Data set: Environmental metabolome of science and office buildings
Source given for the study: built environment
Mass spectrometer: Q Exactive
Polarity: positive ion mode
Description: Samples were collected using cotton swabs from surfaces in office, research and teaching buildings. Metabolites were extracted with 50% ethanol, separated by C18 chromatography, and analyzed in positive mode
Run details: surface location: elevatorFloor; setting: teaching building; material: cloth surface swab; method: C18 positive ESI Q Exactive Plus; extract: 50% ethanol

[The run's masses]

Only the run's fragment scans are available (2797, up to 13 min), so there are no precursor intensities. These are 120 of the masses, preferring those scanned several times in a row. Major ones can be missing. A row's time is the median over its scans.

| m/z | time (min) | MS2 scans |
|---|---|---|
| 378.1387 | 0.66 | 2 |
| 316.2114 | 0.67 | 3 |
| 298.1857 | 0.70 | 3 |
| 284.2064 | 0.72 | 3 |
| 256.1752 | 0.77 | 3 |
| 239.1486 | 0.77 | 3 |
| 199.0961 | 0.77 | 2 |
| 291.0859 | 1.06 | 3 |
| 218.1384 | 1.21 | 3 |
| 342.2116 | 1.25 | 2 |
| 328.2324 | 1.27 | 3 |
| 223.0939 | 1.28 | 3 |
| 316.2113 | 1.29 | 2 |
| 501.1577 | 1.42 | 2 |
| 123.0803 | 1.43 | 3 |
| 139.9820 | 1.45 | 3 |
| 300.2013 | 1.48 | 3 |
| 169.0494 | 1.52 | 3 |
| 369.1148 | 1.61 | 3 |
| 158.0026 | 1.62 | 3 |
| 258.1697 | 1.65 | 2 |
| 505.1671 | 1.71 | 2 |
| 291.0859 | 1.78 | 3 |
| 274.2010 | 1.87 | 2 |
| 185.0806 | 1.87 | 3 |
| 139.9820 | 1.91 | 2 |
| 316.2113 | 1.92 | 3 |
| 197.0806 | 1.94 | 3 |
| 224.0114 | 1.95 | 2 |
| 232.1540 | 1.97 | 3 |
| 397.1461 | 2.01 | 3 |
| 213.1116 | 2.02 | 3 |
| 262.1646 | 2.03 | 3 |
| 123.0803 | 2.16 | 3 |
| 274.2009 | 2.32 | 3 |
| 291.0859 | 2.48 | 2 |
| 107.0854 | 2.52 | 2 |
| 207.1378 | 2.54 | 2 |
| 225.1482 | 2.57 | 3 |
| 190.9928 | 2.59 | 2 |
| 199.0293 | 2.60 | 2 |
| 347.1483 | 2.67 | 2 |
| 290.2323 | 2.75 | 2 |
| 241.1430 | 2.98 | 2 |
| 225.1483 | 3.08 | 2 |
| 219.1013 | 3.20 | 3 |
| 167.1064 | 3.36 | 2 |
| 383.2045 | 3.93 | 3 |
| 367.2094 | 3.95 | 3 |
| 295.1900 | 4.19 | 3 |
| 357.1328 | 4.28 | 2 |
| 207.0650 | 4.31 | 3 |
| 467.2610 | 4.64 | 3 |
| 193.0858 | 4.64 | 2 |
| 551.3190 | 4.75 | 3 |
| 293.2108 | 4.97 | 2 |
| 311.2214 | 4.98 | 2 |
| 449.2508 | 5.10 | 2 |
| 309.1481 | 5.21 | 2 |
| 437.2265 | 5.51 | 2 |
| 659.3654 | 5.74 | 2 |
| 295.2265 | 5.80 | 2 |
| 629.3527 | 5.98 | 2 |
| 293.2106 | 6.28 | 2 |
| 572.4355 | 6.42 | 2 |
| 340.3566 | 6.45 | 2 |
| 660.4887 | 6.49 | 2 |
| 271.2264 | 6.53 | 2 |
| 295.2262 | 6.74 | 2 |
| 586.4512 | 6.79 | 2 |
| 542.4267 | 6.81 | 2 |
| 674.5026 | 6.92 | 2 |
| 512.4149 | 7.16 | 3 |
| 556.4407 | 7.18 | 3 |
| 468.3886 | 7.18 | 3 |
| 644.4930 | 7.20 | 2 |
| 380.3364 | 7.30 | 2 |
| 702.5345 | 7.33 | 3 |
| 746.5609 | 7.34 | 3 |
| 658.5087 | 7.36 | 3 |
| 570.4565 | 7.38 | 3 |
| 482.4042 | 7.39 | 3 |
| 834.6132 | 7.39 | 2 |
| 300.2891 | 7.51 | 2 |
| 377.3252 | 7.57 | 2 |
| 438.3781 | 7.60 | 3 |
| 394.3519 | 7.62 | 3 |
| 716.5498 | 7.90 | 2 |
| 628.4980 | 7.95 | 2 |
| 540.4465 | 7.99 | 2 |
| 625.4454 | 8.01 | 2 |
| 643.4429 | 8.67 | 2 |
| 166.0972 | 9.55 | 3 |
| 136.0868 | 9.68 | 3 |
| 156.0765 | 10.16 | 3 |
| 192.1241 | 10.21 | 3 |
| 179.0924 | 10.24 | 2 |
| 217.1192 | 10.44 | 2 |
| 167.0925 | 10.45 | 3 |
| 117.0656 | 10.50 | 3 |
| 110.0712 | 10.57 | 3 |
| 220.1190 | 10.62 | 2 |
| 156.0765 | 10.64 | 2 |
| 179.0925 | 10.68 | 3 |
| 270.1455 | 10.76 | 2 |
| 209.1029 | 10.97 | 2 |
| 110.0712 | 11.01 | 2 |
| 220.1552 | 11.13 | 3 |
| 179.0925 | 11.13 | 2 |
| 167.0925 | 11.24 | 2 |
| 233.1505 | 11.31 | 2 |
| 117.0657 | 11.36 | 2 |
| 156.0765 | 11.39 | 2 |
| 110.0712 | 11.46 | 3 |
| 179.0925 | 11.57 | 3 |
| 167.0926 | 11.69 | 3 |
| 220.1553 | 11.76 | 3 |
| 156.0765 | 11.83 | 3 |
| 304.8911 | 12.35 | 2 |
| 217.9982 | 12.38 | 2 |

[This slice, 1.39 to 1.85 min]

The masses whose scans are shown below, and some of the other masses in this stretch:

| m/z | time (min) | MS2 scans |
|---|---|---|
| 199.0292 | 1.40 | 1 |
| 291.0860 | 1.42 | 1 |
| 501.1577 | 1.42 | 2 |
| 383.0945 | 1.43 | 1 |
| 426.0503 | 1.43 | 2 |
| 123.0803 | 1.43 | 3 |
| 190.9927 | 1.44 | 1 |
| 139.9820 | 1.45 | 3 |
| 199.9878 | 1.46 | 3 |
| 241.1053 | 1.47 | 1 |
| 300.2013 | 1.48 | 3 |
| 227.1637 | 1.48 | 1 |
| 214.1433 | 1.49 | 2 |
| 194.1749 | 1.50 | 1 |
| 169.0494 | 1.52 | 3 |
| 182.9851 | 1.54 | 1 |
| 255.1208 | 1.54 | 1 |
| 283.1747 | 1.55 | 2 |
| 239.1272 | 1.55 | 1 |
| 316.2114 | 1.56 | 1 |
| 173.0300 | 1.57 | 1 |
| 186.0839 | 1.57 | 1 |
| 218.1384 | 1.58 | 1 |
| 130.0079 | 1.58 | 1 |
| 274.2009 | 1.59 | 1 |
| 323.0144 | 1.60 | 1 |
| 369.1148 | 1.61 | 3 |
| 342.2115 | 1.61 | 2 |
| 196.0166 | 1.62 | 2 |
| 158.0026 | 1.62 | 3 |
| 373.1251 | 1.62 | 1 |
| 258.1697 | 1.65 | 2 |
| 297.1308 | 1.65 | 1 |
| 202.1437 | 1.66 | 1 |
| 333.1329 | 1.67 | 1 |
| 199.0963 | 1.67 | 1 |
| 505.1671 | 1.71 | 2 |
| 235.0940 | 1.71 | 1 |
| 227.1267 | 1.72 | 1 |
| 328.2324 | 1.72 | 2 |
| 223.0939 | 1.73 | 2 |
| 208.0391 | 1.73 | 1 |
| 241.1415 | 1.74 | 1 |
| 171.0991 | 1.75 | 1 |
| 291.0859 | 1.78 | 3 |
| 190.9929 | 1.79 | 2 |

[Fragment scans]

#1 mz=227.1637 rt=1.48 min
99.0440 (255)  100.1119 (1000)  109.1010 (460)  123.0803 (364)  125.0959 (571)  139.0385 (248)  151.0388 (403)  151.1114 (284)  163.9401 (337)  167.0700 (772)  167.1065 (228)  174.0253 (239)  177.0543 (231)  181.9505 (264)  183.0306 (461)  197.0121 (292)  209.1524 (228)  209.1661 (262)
Ion C13H23O3+, likely [M+H]+ of C13H22O3; structure open.

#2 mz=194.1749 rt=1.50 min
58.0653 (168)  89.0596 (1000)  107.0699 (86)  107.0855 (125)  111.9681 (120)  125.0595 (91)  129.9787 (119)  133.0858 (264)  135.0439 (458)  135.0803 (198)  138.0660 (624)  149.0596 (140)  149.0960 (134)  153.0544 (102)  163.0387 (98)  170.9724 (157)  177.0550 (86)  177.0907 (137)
Fragments with one fitting formula: 107.0699 C4H11O3+.

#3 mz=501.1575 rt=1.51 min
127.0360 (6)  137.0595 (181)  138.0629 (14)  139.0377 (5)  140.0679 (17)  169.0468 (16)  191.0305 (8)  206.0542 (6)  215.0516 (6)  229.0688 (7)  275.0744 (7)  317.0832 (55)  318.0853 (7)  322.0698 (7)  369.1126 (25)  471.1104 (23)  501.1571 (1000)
[M+Na]+ of C20H30O13; a weak lead is Kelampayoside A, COc1cc(OC2OC(COC3OCC(O)(CO)C3O)C(O)C(O)C2O)cc(OC)c1OC or something close to it.
Possible structures for C20H30O13 [M+Na]+ (probability): Kelampayoside A, COc1cc(OC2OC(COC3OCC(O)(CO)C3O)C(O)C(O)C2O)cc(OC)c1OC, p=0.10 | COc1cc(OC2OC(COC3OCC(O)C(O)C3O)C(O)C(O)C2O)cc(OC)c1OC, p=0.05 | other, p=0.85
Fragment ions: 501.1571 C20H30NaO13+ precursor | 471.1104 C18H24NaO13+ (C2H6 lost) | 317.0832 C11H18NaO9+ (C9H12O4 lost) | 229.0688 C8H14NaO6+ | 191.0305 C8H8NaO4+ | 169.0468 C6H10NaO4+ | 137.0595 C8H9O2+

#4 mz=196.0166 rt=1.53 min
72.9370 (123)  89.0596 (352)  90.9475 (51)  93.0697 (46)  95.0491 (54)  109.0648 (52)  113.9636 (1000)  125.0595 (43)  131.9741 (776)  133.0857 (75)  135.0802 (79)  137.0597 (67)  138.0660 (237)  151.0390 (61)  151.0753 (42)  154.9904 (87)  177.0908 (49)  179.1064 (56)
Probably not a sample metabolite as such: iron adduct ion, FeC6H10N3O+.

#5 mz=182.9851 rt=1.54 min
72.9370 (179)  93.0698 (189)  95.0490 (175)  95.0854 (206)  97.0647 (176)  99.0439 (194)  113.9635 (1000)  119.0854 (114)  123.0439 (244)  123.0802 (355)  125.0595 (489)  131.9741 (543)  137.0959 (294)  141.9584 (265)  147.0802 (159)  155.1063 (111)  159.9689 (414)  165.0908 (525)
Probably not a sample metabolite as such: iron adduct ion, FeC5H7N2O2+.

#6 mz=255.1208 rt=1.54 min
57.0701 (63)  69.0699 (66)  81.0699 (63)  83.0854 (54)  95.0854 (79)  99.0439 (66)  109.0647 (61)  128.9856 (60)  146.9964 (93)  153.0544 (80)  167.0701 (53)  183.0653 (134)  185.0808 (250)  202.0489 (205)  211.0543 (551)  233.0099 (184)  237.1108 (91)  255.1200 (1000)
Neutral losses: H2O to 237.1108. Fragments with one fitting formula: 167.0701 C9H11O3+, 153.0544 C8H9O3+, 109.0647 C7H9O+, 99.0439 C5H7O2+, 95.0854 C7H11+, 83.0854 C6H11+, 81.0699 C6H9+, 69.0699 C5H9+, 57.0701 C4H9+.

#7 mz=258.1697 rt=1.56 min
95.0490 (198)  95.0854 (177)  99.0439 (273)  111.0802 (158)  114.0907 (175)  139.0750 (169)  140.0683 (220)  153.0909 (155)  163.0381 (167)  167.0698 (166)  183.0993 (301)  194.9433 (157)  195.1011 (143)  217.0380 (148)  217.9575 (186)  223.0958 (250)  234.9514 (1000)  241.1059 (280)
Tentative composition C13H24NO4+.

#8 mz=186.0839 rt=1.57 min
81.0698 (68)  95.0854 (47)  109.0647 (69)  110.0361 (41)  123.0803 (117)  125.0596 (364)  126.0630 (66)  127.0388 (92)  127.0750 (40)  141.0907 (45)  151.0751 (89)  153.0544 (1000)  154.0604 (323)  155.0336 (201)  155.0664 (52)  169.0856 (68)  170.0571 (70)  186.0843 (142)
[M+H]+ of C9H12O4; probably 3,4,5-Trimethoxyphenol, COc1cc(O)cc(OC)c1OC or a near isomer. Class: Phenols. What was isolated is the M+1 isotope of that ion.

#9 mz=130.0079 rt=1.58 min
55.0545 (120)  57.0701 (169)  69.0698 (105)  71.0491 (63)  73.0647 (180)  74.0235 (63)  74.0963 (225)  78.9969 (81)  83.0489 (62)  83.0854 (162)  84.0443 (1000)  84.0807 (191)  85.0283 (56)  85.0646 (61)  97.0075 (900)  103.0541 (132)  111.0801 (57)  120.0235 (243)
Fragments with one fitting formula: 85.0283 C4H5O2+.

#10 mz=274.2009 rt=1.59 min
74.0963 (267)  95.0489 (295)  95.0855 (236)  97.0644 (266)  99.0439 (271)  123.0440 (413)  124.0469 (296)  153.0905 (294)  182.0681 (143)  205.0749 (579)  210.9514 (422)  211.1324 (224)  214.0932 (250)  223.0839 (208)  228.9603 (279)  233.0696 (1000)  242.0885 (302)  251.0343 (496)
Tentative composition C14H28NO4+. Some main peaks are unassigned, so the spectrum may be mixed.

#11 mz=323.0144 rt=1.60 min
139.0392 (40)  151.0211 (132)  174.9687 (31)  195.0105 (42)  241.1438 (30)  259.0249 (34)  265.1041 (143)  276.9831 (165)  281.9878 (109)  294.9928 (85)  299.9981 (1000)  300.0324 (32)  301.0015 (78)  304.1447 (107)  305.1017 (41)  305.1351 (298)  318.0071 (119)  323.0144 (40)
Probably not a sample metabolite as such: iron adduct ion, FeC12H15N2O3S+.

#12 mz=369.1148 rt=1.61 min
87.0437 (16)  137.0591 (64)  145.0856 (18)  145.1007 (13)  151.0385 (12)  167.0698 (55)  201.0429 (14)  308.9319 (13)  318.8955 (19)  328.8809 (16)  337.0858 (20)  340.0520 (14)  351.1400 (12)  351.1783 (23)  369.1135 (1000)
Tentative composition C15H22NaO9+. A better scan would help confirm this.
Possible structures for C15H22O9 [M+Na]+ (probability): aucubin, OCC1=CC(O)C2C=COC(OC3OC(CO)C(O)C(O)C3O)C12, p=0.13 | other, p=0.87
Fragment ions: 369.1135 C15H22NaO9+ precursor | 167.0698 C9H11O3+ | 151.0385 C8H7O3+ | 145.1007 C11H13+ | 145.0856 C7H13O3+ | 137.0591 C8H9O2+ | 87.0437 C4H7O2+

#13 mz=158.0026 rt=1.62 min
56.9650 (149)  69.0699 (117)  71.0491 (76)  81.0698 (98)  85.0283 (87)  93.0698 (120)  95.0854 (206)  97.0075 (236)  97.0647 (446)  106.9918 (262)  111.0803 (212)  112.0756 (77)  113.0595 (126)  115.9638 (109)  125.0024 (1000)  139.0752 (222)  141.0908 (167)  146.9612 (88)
Fragments with one fitting formula: 85.0283 C4H5O2+.

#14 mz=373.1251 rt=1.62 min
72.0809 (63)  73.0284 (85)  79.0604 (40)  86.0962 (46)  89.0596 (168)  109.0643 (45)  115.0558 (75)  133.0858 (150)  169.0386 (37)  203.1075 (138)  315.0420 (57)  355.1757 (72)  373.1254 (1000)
Fragments with one fitting formula: 133.0858 C6H13O3+, 109.0643 C7H9O+, 89.0596 C4H9O2+, 86.0962 C5H12N+, 73.0284 C3H5O2+, 72.0809 C4H10N+. Possible markers: 133.0858 (polyethylene glycol unit), 89.0596 (polyethylene glycol unit), 86.0962 (leucine or isoleucine immonium).

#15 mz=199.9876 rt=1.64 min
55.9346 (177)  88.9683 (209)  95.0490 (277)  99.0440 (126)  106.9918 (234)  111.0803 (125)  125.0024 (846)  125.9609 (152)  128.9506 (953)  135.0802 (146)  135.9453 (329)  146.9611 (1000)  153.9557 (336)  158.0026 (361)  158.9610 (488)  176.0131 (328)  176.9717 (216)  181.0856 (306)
Probably not a sample metabolite as such: iron adduct ion, FeC5H8N2O3+.

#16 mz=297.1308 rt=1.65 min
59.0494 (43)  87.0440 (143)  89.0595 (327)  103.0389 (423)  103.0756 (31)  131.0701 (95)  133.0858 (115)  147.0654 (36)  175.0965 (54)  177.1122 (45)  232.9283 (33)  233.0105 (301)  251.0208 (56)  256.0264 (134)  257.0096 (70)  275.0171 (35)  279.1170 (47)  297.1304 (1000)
Tentative composition C13H22NaO6+. This spectrum alone may not be enough to confirm it.
Fragment ions: 297.1304 C13H22NaO6+ precursor | 177.1122 C8H17O4+ (C5H5NaO2 lost) | 175.0965 C8H15O4+ (C5H7NaO2 lost) | 147.0654 C6H11O4+ (C7H11NaO2 lost) | 133.0858 C6H13O3+ (C7H9NaO3 lost) | 131.0701 C6H11O3+ (C7H11NaO3 lost) | 103.0756 C5H11O2+ (C8H11NaO4 lost) | 103.0389 C4H7O3+ (C9H15NaO3 lost) | 89.0595 C4H9O2+ | 87.0440 C4H7O2+ | 59.0494 C3H7O+

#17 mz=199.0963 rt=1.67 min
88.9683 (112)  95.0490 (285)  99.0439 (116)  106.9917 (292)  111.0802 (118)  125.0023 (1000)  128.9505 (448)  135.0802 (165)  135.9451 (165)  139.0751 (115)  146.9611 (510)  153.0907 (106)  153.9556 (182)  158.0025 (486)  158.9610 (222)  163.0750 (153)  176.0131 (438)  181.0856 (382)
Ion C10H15O4+, likely [M+H]+ of C10H14O4; structure open. Some main peaks are unassigned, so the spectrum may be mixed.

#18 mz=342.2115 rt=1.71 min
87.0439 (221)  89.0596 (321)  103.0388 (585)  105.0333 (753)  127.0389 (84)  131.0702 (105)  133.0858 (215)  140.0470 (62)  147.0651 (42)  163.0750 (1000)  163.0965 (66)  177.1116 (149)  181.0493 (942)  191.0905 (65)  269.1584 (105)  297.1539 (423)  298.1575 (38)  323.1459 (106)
Ion C14H32NO8+, likely [M+NH4]+ of C14H28O8; structure open.
Possible structures for C14H28O8 [M+NH4]+ (probability): CCOC(=O)COCCOCCOCCOCCOCCO, p=0.12 | other, p=0.88
Fragment ions: 297.1539 C12H25O8+ (C2H7N lost) | 269.1584 C11H25O7+ (C3H7NO lost) | 181.0493 C9H9O4+ | 177.1116 C8H17O4+ (C6H15NO4 lost) | 163.0965 C7H15O4+ (C7H17NO4 lost) | 163.0750 C10H11O2+ | 147.0651 C6H11O4+ | 133.0858 C6H13O3+ | 131.0702 C6H11O3+ | 127.0389 C6H7O3+ | 105.0333 C7H5O+ | 103.0388 C4H7O3+ | 89.0596 C4H9O2+ | 87.0439 C4H7O2+

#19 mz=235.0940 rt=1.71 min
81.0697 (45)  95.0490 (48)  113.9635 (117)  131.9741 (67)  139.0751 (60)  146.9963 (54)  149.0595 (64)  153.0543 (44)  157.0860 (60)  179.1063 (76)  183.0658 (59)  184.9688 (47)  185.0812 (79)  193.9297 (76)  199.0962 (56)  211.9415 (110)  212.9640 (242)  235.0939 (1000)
Fragments with one fitting formula: 157.0860 C8H13O3+, 153.0543 C8H9O3+, 139.0751 C8H11O2+, 95.0490 C6H7O+, 81.0697 C6H9+.

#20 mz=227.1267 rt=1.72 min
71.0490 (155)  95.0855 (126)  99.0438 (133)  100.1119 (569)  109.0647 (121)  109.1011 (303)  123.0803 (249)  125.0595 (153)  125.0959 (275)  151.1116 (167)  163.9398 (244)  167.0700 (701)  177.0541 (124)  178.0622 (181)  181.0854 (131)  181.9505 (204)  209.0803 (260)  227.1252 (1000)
Neutral losses: C2H6O to 181.0854, C5H8O4 to 95.0855. Fragments with one fitting formula: 151.1116 C10H15O+, 125.0959 C8H13O+, 125.0595 C7H9O2+, 123.0803 C8H11O+, 109.1011 C8H13+, 109.0647 C7H9O+, 99.0438 C5H7O2+, 95.0855 C7H11+, 71.0490 C4H7O+.

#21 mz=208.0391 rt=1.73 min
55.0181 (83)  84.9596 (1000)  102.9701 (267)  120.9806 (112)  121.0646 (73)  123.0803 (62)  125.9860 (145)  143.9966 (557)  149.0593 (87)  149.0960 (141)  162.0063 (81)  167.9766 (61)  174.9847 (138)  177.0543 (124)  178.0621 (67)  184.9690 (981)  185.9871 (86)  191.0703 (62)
Fragments with one fitting formula: 55.0181 C3H3O+.

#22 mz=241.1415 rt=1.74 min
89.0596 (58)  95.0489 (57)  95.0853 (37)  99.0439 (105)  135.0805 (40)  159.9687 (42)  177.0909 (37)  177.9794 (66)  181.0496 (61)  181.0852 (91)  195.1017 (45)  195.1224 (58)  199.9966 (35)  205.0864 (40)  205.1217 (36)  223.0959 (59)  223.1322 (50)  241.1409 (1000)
Fragments with one fitting formula: 135.0805 C9H11O+, 99.0439 C5H7O2+, 95.0853 C7H11+, 95.0489 C6H7O+, 89.0596 C4H9O2+. Possible markers: 89.0596 (polyethylene glycol unit).

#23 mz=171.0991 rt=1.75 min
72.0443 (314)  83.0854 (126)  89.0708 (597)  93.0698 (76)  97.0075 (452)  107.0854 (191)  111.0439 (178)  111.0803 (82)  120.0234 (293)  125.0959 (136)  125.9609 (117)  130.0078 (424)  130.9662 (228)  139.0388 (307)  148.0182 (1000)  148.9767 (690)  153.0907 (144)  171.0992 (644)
Fragments with one fitting formula: 111.0439 C6H7O2+.

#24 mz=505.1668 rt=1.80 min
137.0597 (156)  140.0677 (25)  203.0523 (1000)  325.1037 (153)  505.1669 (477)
[M+Na]+ of C23H30O11; a weak lead is Hovetrichoside A, COc1cc(C(CO)C(OC2OC(CO)C(O)C(O)C2O)c2ccc(O)c(OC)c2)ccc1O or something close to it. Class: Stilbenes.
Fragment ions: 505.1669 C23H30NaO11+ precursor | 325.1037 C17H18NaO5+ (C6H12O6 lost) | 203.0523 C6H12NaO6+ | 137.0597 C8H9O2+

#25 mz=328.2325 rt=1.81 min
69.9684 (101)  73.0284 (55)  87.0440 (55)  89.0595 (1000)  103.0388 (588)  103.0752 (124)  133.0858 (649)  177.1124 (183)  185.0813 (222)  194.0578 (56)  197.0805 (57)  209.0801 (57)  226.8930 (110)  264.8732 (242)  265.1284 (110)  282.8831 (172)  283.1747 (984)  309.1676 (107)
Ion C14H34NO7+, likely [M+NH4]+ of C14H30O7; structure open. A better scan would help confirm this.
Possible structures for C14H30O7 [M+NH4]+ (probability): CCOCCOCCOCCOCCOCCOCCO, p=0.31 | CCC(O)COCCOCCOCCOCCOCCO, p=0.03 | other, p=0.66
Fragment ions: 283.1747 C12H27O7+ (C2H7N lost) | 177.1124 C8H17O4+ | 133.0858 C6H13O3+ | 103.0752 C5H11O2+ | 103.0388 C4H7O3+ | 89.0595 C4H9O2+ | 87.0440 C4H7O2+ | 73.0284 C3H5O2+

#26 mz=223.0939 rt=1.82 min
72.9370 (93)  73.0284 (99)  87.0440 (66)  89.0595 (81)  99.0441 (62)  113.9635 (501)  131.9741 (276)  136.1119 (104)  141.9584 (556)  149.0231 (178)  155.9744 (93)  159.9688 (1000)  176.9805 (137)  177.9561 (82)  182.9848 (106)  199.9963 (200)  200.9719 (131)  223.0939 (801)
Tentative composition C10H16NaO4+. Another ion of the same compound would help confirm this. Some main peaks are unassigned, so the spectrum may be mixed.

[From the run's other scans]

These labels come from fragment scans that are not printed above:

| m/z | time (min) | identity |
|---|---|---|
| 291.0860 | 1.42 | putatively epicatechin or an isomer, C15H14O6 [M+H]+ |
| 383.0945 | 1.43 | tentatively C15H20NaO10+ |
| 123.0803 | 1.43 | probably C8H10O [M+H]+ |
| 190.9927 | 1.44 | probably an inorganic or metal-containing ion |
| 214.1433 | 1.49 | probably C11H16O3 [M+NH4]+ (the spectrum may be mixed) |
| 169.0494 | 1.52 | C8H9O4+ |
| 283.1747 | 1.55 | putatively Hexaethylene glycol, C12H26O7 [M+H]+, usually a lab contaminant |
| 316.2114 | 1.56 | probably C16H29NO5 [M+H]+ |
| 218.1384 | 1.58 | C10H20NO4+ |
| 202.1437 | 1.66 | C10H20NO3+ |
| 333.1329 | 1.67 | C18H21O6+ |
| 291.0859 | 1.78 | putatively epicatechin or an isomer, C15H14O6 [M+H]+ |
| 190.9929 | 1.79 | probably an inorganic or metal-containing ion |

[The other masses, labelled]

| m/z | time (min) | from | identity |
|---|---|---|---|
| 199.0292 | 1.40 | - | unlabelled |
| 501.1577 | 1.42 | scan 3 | tentatively Kelampayoside A or an isomer, C20H30O13 [M+Na]+ |
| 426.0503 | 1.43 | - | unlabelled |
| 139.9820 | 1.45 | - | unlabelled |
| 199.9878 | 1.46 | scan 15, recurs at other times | probably an iron adduct ion (perhaps background, or a peak's tail) |
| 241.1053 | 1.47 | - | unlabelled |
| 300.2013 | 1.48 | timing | probably [M+NH4]+ of the molecule that gives 283.1747 (putatively Hexaethylene glycol), usually a lab contaminant |
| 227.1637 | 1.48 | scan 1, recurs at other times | probably C13H22O3 [M+H]+ (perhaps background, or a peak's tail) |
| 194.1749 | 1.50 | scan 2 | unlabelled |
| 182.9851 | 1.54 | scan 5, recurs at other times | probably an iron adduct ion (perhaps background, or a peak's tail) |
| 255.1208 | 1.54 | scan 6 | unlabelled |
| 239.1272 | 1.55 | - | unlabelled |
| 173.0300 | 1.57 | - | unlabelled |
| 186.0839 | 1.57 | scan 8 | perhaps an isotope peak of C9H13O4+ |
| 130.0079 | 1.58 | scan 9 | unlabelled |
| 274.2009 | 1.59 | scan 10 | tentatively C14H28NO4+ (the spectrum may be mixed) |
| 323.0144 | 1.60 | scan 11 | probably an iron adduct ion |
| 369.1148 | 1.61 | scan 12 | tentatively C15H22NaO9+ |
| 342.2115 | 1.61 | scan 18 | probably C14H28O8 [M+NH4]+ |
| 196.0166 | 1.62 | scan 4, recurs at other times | probably an iron adduct ion (perhaps background, or a peak's tail) |
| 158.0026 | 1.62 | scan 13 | unlabelled |
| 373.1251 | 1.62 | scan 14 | unlabelled |
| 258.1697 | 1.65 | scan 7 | tentatively C13H24NO4+ |
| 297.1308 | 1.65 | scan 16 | tentatively C13H22NaO6+ |
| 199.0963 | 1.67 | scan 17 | probably C10H14O4 [M+H]+ (the spectrum may be mixed) |
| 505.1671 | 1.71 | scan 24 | tentatively Hovetrichoside A or an isomer, C23H30O11 [M+Na]+ |
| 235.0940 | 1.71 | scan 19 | unlabelled |
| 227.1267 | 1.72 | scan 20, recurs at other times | unlabelled (perhaps background, or a peak's tail) |
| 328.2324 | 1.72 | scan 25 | probably C14H30O7 [M+NH4]+ |
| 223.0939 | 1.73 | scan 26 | tentatively C10H16NaO4+ (the spectrum may be mixed) |
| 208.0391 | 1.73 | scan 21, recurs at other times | unlabelled (perhaps background, or a peak's tail) |
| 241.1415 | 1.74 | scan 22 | unlabelled |
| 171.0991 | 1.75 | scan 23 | unlabelled |

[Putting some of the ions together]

- At 1.55 min, 2 masses probably come from one molecule, putatively Hexaethylene glycol (C12H26O7), usually a lab contaminant: 283.1747 [M+H]+ and 300.2013 [M+NH4]+.